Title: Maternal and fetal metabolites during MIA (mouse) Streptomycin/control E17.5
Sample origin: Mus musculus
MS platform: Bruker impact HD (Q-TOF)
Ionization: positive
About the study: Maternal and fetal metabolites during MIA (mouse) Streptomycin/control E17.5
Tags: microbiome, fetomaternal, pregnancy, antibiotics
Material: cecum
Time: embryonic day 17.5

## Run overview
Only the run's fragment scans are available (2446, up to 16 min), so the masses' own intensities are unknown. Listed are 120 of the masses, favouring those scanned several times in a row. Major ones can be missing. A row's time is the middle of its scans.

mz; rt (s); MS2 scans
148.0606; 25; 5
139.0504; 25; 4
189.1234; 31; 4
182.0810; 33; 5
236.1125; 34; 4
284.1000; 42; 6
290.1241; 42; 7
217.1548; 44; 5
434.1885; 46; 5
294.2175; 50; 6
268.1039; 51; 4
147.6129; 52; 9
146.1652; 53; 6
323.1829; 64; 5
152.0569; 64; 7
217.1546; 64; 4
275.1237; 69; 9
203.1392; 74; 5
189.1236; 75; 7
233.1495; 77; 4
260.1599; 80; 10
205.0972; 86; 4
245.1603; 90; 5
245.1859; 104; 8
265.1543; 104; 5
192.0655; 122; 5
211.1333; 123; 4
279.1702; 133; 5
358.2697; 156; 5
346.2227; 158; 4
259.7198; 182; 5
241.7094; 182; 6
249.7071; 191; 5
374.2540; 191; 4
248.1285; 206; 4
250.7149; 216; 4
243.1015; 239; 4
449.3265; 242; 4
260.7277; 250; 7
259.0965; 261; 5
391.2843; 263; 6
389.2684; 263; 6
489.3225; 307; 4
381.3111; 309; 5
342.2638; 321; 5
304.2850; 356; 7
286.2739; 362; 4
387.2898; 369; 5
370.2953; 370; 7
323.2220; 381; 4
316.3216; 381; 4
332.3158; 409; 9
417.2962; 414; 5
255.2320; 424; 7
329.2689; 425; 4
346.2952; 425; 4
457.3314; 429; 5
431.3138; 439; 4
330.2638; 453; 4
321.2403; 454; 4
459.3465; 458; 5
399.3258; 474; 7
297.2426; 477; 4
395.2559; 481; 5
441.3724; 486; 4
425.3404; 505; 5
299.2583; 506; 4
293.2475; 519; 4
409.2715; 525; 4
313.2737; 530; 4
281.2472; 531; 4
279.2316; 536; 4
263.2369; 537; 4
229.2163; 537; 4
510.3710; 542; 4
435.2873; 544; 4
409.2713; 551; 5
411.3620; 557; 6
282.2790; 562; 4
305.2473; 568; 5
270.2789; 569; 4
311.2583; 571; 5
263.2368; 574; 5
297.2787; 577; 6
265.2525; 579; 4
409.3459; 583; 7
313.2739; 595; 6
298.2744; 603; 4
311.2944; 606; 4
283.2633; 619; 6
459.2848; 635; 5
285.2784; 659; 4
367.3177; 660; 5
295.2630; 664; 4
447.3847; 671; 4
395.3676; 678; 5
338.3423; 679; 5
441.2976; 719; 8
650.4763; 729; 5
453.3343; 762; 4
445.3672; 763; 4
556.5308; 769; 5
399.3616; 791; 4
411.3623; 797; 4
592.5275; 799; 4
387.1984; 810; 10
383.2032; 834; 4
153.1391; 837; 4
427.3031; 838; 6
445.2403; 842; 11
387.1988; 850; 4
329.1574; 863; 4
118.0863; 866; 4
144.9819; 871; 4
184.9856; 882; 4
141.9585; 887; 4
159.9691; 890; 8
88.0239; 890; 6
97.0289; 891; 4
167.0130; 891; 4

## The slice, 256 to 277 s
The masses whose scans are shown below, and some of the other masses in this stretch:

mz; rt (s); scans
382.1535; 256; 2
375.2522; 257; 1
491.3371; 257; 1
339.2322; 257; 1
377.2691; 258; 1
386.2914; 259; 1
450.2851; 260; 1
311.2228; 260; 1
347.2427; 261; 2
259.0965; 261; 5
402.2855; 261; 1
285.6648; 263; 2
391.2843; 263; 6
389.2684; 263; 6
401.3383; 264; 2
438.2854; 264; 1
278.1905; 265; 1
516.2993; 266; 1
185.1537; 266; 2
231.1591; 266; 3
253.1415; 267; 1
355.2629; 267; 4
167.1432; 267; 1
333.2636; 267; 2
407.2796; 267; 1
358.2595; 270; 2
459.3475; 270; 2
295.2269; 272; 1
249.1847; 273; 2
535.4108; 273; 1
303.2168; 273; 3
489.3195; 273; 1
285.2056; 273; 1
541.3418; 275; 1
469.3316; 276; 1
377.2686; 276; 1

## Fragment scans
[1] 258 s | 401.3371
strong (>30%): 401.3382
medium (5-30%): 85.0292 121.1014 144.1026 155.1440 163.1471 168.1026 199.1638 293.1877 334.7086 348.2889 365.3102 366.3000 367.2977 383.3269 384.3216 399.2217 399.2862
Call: Best ion formula, uncertain: C22H45N2O4+.

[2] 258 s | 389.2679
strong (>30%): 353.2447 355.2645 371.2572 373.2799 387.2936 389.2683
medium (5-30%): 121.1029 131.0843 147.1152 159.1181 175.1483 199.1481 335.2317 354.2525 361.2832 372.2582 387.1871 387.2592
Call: The ion is C24H37O4+.

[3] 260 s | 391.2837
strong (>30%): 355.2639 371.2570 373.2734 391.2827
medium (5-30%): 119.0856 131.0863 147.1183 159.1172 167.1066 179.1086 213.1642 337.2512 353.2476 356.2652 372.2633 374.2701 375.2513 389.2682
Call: The ion is C24H39O4+. Confidence 1.00.
Annotated peaks:
- 119.0856 C9H11+
- 131.0863 C10H11+
- 159.1172 C12H15+
- 167.1066 C10H15O2+
- 213.1642 C16H21+
- 355.2639 C24H35O2+ loss of 2 H2O
- 373.2734 C24H37O3+ loss of H2O
- 391.2827 C24H39O4+ precursor

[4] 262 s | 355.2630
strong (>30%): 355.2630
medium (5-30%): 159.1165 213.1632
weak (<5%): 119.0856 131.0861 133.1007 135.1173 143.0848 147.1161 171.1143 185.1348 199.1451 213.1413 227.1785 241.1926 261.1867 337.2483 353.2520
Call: The ion is C24H35O2+. Confidence 0.99.
Annotated peaks:
- 119.0856 C9H11+
- 131.0861 C10H11+
- 133.1007 C10H13+
- 135.1173 C10H15+
- 143.0848 C11H11+
- 147.1161 C11H15+
- 159.1165 C12H15+
- 213.1632 C16H21+
- 355.2630 C24H35O2+ precursor

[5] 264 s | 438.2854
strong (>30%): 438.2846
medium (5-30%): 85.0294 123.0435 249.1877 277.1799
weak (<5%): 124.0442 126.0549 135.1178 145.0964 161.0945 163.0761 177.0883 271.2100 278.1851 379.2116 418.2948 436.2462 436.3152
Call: Level 3: CAR 17:4;O2 | C24H39NO6 | [M+H]+.
Annotated peaks:
- 85.0294 C4H5O2+
- 123.0435 C7H7O2+
- 126.0549 C6H8NO2+
- 135.1178 C10H15+
- 163.0761 C10H11O2+
- 277.1799 C17H25O3+
- 379.2116 C21H31O6+ loss of C3H9N
- 438.2846 C24H40NO6+ precursor

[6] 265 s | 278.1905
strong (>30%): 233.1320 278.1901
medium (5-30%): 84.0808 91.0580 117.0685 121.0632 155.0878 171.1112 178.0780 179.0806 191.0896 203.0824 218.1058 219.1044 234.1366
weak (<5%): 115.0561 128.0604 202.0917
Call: The ion is C20H24N+.

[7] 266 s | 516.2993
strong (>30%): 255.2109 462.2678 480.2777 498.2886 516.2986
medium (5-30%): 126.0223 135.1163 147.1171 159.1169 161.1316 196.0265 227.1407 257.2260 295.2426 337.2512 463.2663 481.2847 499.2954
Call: [M+H]+ of C26H45NO7S; probably taurohyocholic acid, CC(CCC(=O)NCCS(=O)(=O)O)C1CCC2C3C(O)C(O)C4CC(O)CCC4(C)C3CCC12C or a near isomer. Confidence 0.88.
Candidates for C26H45NO7S [M+H]+, with the chance of each:
- taurohyocholic acid, CC(CCC(=O)NCCS(=O)(=O)O)C1CCC2C3C(O)C(O)C4CC(O)CCC4(C)C3CCC12C: 0.26
- CC(CCC(=O)NCCS(=O)(=O)O)C1CCC2C3CC(O)C4CC(O)CCC4(C)C3CC(O)C12C: 0.07
- CC(CCC(=O)NCCS(=O)(=O)O)C1CCC2C3(O)CCC4CC(O)CCC4(C)C3CC(O)C12C: 0.05
- other: 0.62
Annotated peaks:
- 126.0223 C2H8NO3S+
- 135.1163 C10H15+
- 147.1171 C11H15+
- 159.1169 C12H15+
- 161.1316 C12H17+
- 196.0265 C5H10NO5S+
- 255.2109 C19H27+
- 257.2260 C19H29+
- 462.2678 C26H40NO4S+ loss of 3 H2O
- 480.2777 C26H42NO5S+ loss of 2 H2O
- 481.2847 C26H43NO5S+•
- 498.2886 C26H44NO6S+ loss of H2O
- 499.2954 C26H45NO6S+•
- 516.2986 C26H46NO7S+ precursor

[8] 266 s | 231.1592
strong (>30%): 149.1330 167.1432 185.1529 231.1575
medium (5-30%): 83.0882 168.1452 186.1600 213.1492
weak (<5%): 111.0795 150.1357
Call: Ion C12H23O4+, likely [M+H]+ of C12H22O4; structure open. Confidence 0.98.
Annotated peaks:
- 149.1330 C11H17+
- 167.1432 C11H19O+ loss of CH2O2 + H2O
- 185.1529 C11H21O2+ loss of CH2O2
- 213.1492 C12H21O3+ loss of H2O
- 231.1575 C12H23O4+ precursor

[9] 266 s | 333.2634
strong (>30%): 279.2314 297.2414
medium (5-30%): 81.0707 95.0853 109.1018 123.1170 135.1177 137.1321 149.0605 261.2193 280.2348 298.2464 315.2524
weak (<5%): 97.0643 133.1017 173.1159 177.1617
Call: Ion C18H37O5+, likely [M+H]+ of C18H36O5; structure open. Confidence 0.98.
Annotated peaks:
- 81.0707 C6H9+
- 95.0853 C7H11+
- 97.0643 C6H9O+
- 109.1018 C8H13+
- 123.1170 C9H15+
- 133.1017 C10H13+
- 135.1177 C10H15+
- 137.1321 C10H17+
- 279.2314 C18H31O2+ loss of 3 H2O
- 315.2524 C18H35O4+ loss of H2O

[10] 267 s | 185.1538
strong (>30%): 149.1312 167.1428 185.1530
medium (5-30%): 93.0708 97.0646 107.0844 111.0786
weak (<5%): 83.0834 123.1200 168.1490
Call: Ion C11H21O2+, likely [M+H]+ of C11H20O2; structure open. Confidence 0.98.
Annotated peaks:
- 93.0708 C7H9+
- 97.0646 C6H9O+ loss of C5H12O
- 167.1428 C11H19O+ loss of H2O
- 185.1530 C11H21O2+ precursor

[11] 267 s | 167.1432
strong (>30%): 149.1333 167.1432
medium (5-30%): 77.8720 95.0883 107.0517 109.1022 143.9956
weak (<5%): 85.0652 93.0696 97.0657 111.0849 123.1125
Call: Ion C11H19O+, likely [M+H]+ of C11H18O; structure open. Confidence 0.86.
Candidates, with the chance of each:
- 2-ethyl-4,6,6-trimethylcyclohex-2-en-1-one, CCC1=CC(C)CC(C)(C)C1=O as [M+H]+: 0.12
- 1-(3,5,5-trimethylcyclohex-2-en-1-yl)ethanone, CC(=O)C1C=C(C)CC(C)(C)C1 as [M+H]+: 0.06
- C=C1OC2CC(C)CCC2C1C as [M+H]+: 0.06
- gamma-Undecalactone, CCCCCCCC1CCC(=O)O1 as [M+H-H2O]+: 0.05
- other: 0.71
Annotated peaks:
- 85.0652 C5H9O+ loss of C6H10
- 93.0696 C7H9+ loss of C4H10O
- 97.0657 C6H9O+ loss of C5H10
- 109.1022 C8H13+ loss of C3H6O
- 149.1333 C11H17+ loss of H2O
- 167.1432 C11H19O+ precursor

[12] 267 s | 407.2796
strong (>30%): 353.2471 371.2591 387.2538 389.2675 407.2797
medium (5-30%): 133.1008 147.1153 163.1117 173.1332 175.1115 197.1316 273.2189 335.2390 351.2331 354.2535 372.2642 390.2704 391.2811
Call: Tentatively 3-Dehydrocholic acid, CC(CCC(=O)O)C1CCC2C3C(O)CC4CC(=O)CCC4(C)C3CC(O)C12C or a related isomer (C24H38O5, [M+H]+). Confidence 0.51.
Candidates for C24H38O5 [M+H]+, with the chance of each:
- 3-Dehydrocholic acid, CC(CCC(=O)O)C1CCC2C3C(O)CC4CC(=O)CCC4(C)C3CC(O)C12C: 0.24
- other: 0.76
Annotated peaks:
- 133.1008 C10H13+
- 163.1117 C11H15O+
- 173.1332 C13H17+
- 175.1115 C12H15O+
- 197.1316 C15H17+
- 353.2471 C24H33O2+ loss of 3 H2O
- 371.2591 C24H35O3+ loss of 2 H2O
- 389.2675 C24H37O4+ loss of H2O
- 407.2797 C24H39O5+ precursor

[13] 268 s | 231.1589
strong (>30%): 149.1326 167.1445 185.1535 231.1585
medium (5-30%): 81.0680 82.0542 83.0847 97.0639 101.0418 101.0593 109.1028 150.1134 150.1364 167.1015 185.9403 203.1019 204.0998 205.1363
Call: Ion C12H23O4+, likely [M+H]+ of C12H22O4; structure open. Confidence 0.82.
Annotated peaks:
- 83.0847 C6H11+
- 97.0639 C6H9O+
- 101.0593 C5H9O2+
- 149.1326 C11H17+
- 185.1535 C11H21O2+ loss of CH2O2
- 231.1585 C12H23O4+ precursor

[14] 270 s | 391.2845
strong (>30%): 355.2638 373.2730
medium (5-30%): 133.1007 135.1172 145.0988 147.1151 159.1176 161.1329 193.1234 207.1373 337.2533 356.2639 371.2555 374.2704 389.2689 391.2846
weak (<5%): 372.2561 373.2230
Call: The ion is C24H39O4+. Confidence 1.00.
Annotated peaks:
- 133.1007 C10H13+
- 135.1172 C10H15+
- 159.1176 C12H15+
- 161.1329 C12H17+
- 193.1234 C12H17O2+
- 207.1373 C13H19O2+
- 337.2533 C24H33O+ loss of 3 H2O
- 355.2638 C24H35O2+ loss of 2 H2O
- 373.2730 C24H37O3+ loss of H2O
- 391.2846 C24H39O4+ precursor

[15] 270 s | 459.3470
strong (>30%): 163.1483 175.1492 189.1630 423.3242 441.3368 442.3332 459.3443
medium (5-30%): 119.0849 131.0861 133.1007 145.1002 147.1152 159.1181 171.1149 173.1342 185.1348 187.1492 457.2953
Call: Neutral losses: H2O to 441.3368. By mass alone: 163.1483 C12H19+, 133.1007 C10H13+, 131.0861 C10H11+. No confident formula. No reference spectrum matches.

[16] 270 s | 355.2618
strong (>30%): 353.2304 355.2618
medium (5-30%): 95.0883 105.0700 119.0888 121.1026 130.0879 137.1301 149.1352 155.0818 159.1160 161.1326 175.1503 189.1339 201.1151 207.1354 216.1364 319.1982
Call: Best ion formula, uncertain: C24H35O2+. A better scan would help confirm this.

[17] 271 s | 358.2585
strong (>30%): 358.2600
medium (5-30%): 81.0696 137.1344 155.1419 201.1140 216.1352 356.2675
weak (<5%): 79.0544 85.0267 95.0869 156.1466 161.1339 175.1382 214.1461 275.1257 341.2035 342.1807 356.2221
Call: By mass alone: 81.0696 C6H9+, 79.0544 C6H7+. No confident formula. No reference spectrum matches.

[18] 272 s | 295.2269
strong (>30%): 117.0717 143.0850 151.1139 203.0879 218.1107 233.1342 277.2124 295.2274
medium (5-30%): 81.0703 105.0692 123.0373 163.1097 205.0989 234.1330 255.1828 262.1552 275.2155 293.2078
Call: Best ion formula, uncertain: C18H31O3+. Much of the strong signal is not assigned to this ion.

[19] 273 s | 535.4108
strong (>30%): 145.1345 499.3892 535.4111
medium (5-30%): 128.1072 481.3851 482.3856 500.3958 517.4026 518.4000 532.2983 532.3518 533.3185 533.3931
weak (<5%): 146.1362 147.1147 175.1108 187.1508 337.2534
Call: Ion C31H55N2O5+, likely [M+H]+ of C31H54N2O5; structure open. A better scan would help confirm this. Confidence 0.74.
Candidates for C31H54N2O5 [M+H]+, with the chance of each:
- CC(=O)NCCCCCNC(=O)CCC(C)C1CCC2C3C(O)C(O)C4CC(O)CCC4(C)C3CCC12C (in silico): 0.09
- CC(CCC(=O)NCCCN1CCOCC1)C1CCC2C3C(O)CC4CC(O)CCC4(C)C3CC(O)C12C: 0.09
- other: 0.82
Annotated peaks:
- 128.1072 C7H14NO+
- 145.1345 C7H17N2O+
- 482.3856 C28H52NO5+ loss of C3H3N
- 499.3892 C31H51N2O3+ loss of 2 H2O
- 500.3958 C31H52N2O3+•
- 535.4111 C31H55N2O5+ precursor

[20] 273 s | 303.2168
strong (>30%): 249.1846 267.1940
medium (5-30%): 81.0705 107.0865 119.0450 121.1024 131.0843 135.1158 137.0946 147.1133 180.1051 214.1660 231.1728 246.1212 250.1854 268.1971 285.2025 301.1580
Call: Ion C16H31O5+, likely [M+H]+ of C16H30O5; structure open. Confidence 0.81.
Annotated peaks:
- 81.0705 C6H9+
- 107.0865 C8H11+
- 249.1846 C16H25O2+ loss of 3 H2O

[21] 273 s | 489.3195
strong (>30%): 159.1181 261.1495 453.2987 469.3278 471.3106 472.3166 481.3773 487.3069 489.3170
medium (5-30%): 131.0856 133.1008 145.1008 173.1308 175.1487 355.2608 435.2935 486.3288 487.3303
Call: Neutral losses: H2O to 471.3106, 2 H2O to 453.2987. By mass alone: 145.1008 C11H13+, 133.1008 C10H13+, 131.0856 C10H11+. No confident formula. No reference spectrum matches.

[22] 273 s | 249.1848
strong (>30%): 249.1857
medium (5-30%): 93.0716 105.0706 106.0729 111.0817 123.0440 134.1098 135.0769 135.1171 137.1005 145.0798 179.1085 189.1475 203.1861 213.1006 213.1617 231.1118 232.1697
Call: The ion is C16H25O2+.

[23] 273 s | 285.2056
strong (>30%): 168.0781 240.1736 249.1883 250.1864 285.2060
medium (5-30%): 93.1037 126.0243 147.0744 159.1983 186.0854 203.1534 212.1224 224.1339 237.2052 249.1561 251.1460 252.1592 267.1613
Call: The ion is C16H29O4+. Another ion of the same compound would help confirm this.

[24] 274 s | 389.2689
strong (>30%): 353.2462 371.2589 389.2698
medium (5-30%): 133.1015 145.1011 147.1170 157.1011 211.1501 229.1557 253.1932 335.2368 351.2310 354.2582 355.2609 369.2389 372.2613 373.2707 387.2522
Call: Appears at about the same time as scan 12, and together they fit one molecule, C24H38O5, as [M+H]+ there and [M+H-H2O]+ here. So this ion is probably C24H37O4+.

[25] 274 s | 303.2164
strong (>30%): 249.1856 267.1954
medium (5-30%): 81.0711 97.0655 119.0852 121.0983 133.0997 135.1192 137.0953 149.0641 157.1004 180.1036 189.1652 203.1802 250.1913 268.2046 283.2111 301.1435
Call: The ion is C16H31O5+. Confidence 0.97.
Annotated peaks:
- 97.0655 C6H9O+
- 119.0852 C9H11+
- 137.0953 C9H13O+
- 157.1004 C12H13+
- 203.1802 C15H23+
- 249.1856 C16H25O2+ loss of 3 H2O
- 267.1954 C16H27O3+ loss of 2 H2O

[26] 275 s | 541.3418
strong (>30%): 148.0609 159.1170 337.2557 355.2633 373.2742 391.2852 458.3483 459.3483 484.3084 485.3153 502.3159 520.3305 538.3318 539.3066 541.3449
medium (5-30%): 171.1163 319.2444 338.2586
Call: By mass alone: 171.1163 C13H15+, 159.1170 C12H15+. No confident formula. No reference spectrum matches.

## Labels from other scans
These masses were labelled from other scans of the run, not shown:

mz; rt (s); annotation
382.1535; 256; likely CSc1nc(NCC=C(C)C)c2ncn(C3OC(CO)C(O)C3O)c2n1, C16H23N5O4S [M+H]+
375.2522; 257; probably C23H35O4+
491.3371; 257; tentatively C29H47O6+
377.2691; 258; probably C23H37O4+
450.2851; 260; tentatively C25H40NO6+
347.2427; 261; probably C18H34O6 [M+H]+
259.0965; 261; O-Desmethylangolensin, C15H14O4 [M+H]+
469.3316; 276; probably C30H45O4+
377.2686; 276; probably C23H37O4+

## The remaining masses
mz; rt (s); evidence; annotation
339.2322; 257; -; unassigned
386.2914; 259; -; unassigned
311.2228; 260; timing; probably [M+H-2H2O]+ of the molecule that gives 347.2427 (C18H34O6)
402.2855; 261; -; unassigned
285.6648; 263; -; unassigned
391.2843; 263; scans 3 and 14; C24H39O4+
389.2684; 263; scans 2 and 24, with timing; probably [M+H-H2O]+ of the molecule that gives 407.2796 (tentatively 3-Dehydrocholic acid or an isomer)
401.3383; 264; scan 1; tentatively C22H45N2O4+
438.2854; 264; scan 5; CAR 17:4;O2, C24H39NO6 [M+H]+
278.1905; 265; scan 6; probably C20H24N+
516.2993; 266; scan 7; likely taurohyocholic acid or an isomer, C26H45NO7S [M+H]+
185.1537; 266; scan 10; probably C11H20O2 [M+H]+
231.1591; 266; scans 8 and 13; probably C12H22O4 [M+H]+
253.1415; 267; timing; probably [M+Na]+ of the molecule that gives 231.1591 (C12H22O4)
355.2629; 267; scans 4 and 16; C24H35O2+
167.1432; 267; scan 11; probably C11H18O [M+H]+
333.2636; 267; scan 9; probably C18H36O5 [M+H]+
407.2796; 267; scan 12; tentatively 3-Dehydrocholic acid or an isomer, C24H38O5 [M+H]+
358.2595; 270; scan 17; unassigned
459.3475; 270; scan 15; unassigned
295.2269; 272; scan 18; tentatively C18H31O3+ (the spectrum may be mixed)
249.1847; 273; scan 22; probably C16H25O2+
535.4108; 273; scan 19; probably C31H54N2O5 [M+H]+
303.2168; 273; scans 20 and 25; probably C16H30O5 [M+H]+
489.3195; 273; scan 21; unassigned
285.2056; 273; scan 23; probably C16H29O4+
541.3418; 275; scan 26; unassigned

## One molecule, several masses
- At 261 s, 2 masses probably come from one molecule, C18H34O6: 347.2427 [M+H]+ and 311.2228 [M+H-2H2O]+.
- At 266 s, 2 masses probably come from one molecule, C12H22O4: 231.1591 [M+H]+ and 253.1415 [M+Na]+.
- At 267 s, 2 masses probably come from one molecule, tentatively 3-Dehydrocholic acid or an isomer (C24H38O5): 407.2796 [M+H]+ and 389.2684 [M+H-H2O]+.